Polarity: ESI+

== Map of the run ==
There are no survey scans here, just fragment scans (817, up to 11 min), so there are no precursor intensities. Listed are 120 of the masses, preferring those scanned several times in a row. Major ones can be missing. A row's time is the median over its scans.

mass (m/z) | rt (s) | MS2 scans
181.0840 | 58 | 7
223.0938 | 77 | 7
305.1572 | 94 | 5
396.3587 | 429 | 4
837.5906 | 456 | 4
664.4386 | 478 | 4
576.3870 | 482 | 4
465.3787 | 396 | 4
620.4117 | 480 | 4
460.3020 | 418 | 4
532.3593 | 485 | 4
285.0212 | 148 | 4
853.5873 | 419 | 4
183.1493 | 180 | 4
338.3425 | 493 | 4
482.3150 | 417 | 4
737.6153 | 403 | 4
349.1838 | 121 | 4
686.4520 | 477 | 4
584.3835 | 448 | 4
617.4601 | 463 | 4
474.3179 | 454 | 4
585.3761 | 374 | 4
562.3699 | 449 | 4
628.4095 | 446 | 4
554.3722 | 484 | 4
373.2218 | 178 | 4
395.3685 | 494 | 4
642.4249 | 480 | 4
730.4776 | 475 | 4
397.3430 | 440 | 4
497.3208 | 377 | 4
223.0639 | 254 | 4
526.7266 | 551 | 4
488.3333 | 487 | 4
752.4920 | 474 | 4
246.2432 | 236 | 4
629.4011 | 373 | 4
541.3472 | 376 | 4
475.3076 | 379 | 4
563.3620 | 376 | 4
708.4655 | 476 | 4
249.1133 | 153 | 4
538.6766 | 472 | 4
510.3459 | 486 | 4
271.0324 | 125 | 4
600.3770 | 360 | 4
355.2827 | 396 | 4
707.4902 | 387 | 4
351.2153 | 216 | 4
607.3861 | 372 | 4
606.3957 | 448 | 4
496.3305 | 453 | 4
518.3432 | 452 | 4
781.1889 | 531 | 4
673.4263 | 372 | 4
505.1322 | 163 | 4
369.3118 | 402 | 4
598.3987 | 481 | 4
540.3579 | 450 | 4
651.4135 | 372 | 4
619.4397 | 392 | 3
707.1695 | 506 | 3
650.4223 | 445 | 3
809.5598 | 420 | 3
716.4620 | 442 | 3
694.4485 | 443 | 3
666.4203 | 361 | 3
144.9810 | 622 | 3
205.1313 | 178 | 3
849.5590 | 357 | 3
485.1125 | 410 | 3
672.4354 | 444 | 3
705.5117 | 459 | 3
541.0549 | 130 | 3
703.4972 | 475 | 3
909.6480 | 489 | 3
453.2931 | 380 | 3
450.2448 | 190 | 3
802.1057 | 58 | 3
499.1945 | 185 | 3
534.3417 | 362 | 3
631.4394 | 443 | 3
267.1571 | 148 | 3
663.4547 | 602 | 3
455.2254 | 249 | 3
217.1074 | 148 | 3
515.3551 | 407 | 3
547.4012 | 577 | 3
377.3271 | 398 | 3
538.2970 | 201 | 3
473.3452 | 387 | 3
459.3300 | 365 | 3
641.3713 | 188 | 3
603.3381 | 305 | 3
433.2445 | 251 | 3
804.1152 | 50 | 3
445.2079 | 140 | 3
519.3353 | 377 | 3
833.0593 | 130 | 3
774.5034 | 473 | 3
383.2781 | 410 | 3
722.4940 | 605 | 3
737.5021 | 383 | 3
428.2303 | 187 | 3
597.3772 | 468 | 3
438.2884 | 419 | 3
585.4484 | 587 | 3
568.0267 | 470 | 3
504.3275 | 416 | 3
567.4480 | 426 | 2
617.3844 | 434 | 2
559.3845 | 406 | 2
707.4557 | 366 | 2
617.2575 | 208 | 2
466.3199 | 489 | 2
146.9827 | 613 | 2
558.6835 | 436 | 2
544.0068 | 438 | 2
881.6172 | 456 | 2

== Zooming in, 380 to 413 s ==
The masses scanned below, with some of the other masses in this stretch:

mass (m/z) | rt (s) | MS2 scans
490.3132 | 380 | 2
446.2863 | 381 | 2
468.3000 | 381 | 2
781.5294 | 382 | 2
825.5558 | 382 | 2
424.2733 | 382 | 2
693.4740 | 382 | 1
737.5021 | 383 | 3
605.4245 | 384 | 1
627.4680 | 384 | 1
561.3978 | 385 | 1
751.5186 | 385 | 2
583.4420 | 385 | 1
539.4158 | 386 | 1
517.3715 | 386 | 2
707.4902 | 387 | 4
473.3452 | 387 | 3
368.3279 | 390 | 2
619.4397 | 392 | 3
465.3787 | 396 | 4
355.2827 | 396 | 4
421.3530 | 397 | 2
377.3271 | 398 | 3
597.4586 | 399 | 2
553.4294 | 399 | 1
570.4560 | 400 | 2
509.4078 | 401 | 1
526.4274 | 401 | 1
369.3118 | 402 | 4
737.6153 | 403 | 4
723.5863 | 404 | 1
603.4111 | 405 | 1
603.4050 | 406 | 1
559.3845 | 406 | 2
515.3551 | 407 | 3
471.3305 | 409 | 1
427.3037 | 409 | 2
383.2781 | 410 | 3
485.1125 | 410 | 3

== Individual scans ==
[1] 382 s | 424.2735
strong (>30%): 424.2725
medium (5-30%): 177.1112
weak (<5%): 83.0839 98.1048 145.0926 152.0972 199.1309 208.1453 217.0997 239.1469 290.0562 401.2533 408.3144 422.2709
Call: No confident formula. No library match.

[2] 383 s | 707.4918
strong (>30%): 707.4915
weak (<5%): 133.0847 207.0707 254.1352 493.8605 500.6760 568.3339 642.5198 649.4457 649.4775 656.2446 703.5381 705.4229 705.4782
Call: Ion formula probably C46H69NaO2P+. A better scan would help confirm this.

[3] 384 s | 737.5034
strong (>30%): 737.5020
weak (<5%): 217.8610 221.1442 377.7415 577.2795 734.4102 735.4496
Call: Ion formula probably C36H74NaO13+. Another ion of the same compound would help confirm this.

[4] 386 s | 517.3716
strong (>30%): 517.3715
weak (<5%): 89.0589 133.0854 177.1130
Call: [M+Na]+ of C26H54O8; a weak lead is Dodecylheptaglycol, CCCCCCCCCCCCOCCOCCOCCOCCOCCOCCOCCO or something close to it. Estimated probability 0.69.
Peaks: 517.3715 precursor; 133.0854 C6H13O3+; 89.0589 C4H9O2+

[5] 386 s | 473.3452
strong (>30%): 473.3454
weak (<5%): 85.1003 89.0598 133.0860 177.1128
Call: Likely Hexaethylene glycol monododecyl ether, CCCCCCCCCCCCOCCOCCOCCOCCOCCOCCO or a close isomer (C24H50O7, [M+Na]+). Estimated probability 0.78.
Peaks: 473.3454 precursor; 85.1003 C6H13+

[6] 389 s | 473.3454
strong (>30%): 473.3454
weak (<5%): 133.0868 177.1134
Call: Ion formula probably C24H50NaO7+. A better scan would help confirm this.

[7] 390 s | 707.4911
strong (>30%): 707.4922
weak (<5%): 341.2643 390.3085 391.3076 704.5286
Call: Ion formula probably C46H69NaO2P+. A better scan would help confirm this.

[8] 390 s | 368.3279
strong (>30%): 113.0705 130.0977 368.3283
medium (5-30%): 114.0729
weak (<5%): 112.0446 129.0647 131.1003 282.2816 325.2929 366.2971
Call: Fragments with one fitting formula: 113.0705 C5H9N2O+. Formula candidates: C21H42N3O2+ 0.16. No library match.

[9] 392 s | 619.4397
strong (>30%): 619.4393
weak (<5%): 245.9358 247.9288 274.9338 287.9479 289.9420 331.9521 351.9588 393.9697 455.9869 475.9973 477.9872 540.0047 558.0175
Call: The ion is C31H64NaO10+. Another ion of the same compound would help confirm this.

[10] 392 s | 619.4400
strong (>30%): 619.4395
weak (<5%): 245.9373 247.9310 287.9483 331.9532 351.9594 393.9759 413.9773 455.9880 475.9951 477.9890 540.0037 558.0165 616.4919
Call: Ion formula probably C31H64NaO10+. Another ion of the same compound would help confirm this.

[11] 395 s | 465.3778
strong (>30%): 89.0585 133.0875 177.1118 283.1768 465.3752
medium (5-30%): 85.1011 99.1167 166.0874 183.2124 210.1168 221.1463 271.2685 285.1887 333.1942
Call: Ion formula probably C25H53O7+. A better scan would help confirm this.

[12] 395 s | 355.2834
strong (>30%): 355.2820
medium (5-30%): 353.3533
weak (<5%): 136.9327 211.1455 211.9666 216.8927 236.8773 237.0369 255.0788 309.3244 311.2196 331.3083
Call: Ion formula probably C21H39O4+. A better scan would help confirm this.

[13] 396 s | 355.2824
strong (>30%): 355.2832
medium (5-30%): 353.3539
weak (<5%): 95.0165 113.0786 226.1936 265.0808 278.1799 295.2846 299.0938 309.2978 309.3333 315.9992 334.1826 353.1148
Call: Ion formula probably C21H39O4+. A better scan would help confirm this.

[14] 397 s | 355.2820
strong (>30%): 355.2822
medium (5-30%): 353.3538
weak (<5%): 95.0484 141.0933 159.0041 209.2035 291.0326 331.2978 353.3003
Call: The ion is C19H40NaO4+. Another ion of the same compound would help confirm this.

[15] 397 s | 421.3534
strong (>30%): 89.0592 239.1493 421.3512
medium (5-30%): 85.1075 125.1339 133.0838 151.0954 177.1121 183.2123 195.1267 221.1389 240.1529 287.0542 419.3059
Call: C23H49O6+; most likely C23H48O6 as [M+H]+. No structure assigned. A better scan would help confirm this. Estimated probability 0.78.
Peaks: 421.3512 precursor; 239.1493 C10H23O6+; 151.0954 C6H15O4+
Chance of each structure for C23H48O6 [M+H]+: 2-[2-[2-[2-(2-tridecoxyethoxy)ethoxy]ethoxy]ethoxy]ethanol, CCCCCCCCCCCCCOCCOCCOCCOCCOCCO: 0.34; CCCCCCCOCCOCCOCCOCCOCCOCCCCCC: 0.03; CCCCCCCCOCCOCCOCCOCCOCCOCCCCC: 0.03; CCCCCCCCC(CCCC)OCCOCCOCCOCCOCCO: 0.03; other: 0.57

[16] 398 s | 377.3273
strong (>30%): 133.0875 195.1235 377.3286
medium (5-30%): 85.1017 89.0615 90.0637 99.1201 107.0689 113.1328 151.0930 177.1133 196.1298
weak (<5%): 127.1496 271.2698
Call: Ion formula probably C21H45O5+. A better scan would help confirm this.

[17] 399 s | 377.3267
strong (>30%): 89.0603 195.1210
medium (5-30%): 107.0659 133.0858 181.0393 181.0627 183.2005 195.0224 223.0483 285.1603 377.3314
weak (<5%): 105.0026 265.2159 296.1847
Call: Ion formula probably C21H45O5+. A better scan would help confirm this.

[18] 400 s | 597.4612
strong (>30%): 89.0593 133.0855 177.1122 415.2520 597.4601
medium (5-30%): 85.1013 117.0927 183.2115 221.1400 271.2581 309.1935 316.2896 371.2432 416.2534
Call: Fragments with one fitting formula: 133.0855 C6H13O3+, 89.0593 C4H9O2+, 85.1013 C6H13+. Possible markers: 133.0855 (polyethylene glycol unit), 89.0593 (polyethylene glycol unit). No confident formula. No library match.

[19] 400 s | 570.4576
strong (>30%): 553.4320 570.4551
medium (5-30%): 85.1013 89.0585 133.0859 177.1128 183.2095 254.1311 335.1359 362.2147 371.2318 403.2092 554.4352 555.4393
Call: Ion formula probably C29H64NO9+. Estimated probability 0.56.
Peaks: 570.4551 precursor; 553.4320 C29H61O9+ (NH3 lost); 183.2095 C13H27+; 177.1128 C8H17O4+; 133.0859 C6H13O3+; 85.1013 C6H13+

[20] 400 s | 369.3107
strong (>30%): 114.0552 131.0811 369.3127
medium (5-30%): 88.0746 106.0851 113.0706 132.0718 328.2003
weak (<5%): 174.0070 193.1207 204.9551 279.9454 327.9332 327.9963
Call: The ion is C21H41N2O3+. A better scan would help confirm this. Estimated probability 0.90.
Peaks: 369.3127 precursor; 131.0811 C5H11N2O2+; 114.0552 C5H8NO2+; 113.0706 C5H9N2O+; 88.0746 C4H10NO+
Chance of each structure for C21H40N2O3 [M+H]+: N-[3-(oxaldehydoylamino)propyl]hexadecanamide, CCCCCCCCCCCCCCCC(=O)NCCCNC(=O)C=O: 0.15; other: 0.85

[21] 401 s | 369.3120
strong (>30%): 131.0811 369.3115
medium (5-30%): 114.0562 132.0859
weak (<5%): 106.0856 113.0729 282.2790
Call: C21H41N2O3+; most likely C21H40N2O3 as [M+H]+. No structure assigned. Estimated probability 0.79.
Peaks: 369.3115 precursor; 131.0811 C5H11N2O2+
Chance of each structure for C21H40N2O3 [M+H]+: CCCCCCCCCCCCCCCC(=O)NCCN1CCOC1=O (in silico): 0.19; other: 0.81

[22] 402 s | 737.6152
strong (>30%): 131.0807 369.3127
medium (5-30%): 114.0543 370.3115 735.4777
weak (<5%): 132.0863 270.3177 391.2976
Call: Elutes with scan 21, and the two masses fit one molecule, C21H40N2O3, as [M+H]+ there and [2M+H]+ here. The ion is then C42H81N4O6+.
Peaks: 370.3115 C25H40NO+; 369.3127 C24H39N3+•; 131.0807 C5H11N2O2+; 114.0543 C5H8NO2+

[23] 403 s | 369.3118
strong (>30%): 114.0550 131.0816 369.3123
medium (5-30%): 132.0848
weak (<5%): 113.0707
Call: C21H41N2O3+; most likely C21H40N2O3 as [M+H]+. No structure assigned. Estimated probability 0.79.
Peaks: 369.3123 precursor; 131.0816 C5H11N2O2+; 114.0550 C5H8NO2+; 113.0707 C5H9N2O+
Chance of each structure for C21H40N2O3 [M+H]+: CCCCCCCCCCCCCCCC(=O)NCCN1CCOC1=O (in silico): 0.19; other: 0.81

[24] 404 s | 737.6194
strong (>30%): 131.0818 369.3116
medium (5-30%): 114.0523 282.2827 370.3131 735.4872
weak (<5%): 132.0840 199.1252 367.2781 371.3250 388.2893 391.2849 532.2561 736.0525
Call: Appears at about the same time as scan 21, and together they fit one molecule, C21H40N2O3, as [M+H]+ there and [2M+H]+ here. The ion is then C42H81N4O6+.
Peaks: 369.3116 C21H41N2O3+; 131.0818 C5H11N2O2+

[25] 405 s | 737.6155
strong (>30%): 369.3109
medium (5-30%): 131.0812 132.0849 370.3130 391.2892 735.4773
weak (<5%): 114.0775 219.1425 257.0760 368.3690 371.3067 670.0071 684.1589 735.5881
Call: Elutes with scan 21, and together they fit one molecule, C21H40N2O3, as [M+H]+ there and [2M+H]+ here. The ion is then C42H81N4O6+.
Peaks: 391.2892 C18H39N4O5+; 369.3109 C21H41N2O3+; 131.0812 C5H11N2O2+

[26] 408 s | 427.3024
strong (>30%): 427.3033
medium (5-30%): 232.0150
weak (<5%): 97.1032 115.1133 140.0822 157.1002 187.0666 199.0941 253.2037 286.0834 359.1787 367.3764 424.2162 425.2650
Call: Ion formula probably C22H44NaO6+. Another ion of the same compound would help confirm this.

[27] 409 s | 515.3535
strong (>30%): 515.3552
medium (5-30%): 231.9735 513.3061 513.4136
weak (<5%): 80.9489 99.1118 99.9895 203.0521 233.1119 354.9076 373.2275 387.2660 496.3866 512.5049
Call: Ion formula probably C26H52NaO8+. A better scan would help confirm this.

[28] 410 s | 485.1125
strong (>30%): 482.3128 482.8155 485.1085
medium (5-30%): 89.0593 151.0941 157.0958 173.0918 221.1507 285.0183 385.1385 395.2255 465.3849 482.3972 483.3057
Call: Ion formula probably C23H21F3N2NaO3S+. Another ion of the same compound would help confirm this.

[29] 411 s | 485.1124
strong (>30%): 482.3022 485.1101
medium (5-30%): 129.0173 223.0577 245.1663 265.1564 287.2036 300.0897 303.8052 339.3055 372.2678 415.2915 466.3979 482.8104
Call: Ion formula probably C23H21F3N2NaO3S+. Another ion of the same compound would help confirm this.

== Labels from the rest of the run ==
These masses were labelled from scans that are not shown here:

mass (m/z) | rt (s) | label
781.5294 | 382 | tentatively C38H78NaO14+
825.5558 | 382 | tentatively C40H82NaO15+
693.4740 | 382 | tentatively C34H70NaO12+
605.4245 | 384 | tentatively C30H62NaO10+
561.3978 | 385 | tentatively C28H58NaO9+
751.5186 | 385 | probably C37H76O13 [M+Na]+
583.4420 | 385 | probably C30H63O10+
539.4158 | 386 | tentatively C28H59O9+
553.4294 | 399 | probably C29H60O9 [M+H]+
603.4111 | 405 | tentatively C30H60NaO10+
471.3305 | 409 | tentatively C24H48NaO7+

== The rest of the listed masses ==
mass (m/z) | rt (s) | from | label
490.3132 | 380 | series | likely an ethoxylated polymer, one of a series with steps of C2H4O
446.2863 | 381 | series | likely an ethoxylated polymer, one of a series with steps of C2H4O
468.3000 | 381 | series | likely an ethoxylated polymer, one of a series with steps of C2H4O
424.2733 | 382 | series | likely an ethoxylated polymer, one of a series with steps of C2H4O
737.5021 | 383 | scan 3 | tentatively C36H74NaO13+
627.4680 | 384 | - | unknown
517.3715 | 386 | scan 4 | tentatively Dodecylheptaglycol or an isomer, C26H54O8 [M+Na]+, usually a lab contaminant
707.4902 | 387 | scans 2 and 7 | tentatively C46H69NaO2P+
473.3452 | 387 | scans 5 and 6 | likely Hexaethylene glycol monododecyl ether or an isomer, C24H50O7 [M+Na]+, usually a lab contaminant
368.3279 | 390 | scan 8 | unknown
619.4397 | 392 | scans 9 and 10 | probably C31H64NaO10+
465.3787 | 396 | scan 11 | tentatively C25H53O7+
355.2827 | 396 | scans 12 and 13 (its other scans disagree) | tentatively C21H39O4+
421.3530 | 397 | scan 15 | probably C23H48O6 [M+H]+
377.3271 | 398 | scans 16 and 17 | tentatively C21H45O5+
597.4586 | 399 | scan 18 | unknown
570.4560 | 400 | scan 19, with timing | probably [M+NH4]+ of the molecule that gives 553.4294 (C29H60O9)
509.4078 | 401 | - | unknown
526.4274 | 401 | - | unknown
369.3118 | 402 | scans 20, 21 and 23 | probably C21H40N2O3 [M+H]+
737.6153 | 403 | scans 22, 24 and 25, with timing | probably [2M+H]+ of the molecule that gives 369.3118 (C21H40N2O3)
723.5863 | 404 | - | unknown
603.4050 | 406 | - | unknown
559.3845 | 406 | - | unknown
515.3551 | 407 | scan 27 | tentatively C26H52NaO8+
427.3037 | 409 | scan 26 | tentatively C22H44NaO6+
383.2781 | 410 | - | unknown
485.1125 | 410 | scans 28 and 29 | tentatively C23H21F3N2NaO3S+

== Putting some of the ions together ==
- At 399 s, 2 masses probably come from one molecule, C29H60O9: 553.4294 [M+H]+ and 570.4560 [M+NH4]+.
- At 402 s, 2 masses probably come from one molecule, C21H40N2O3: 369.3118 [M+H]+ and 737.6153 [2M+H]+.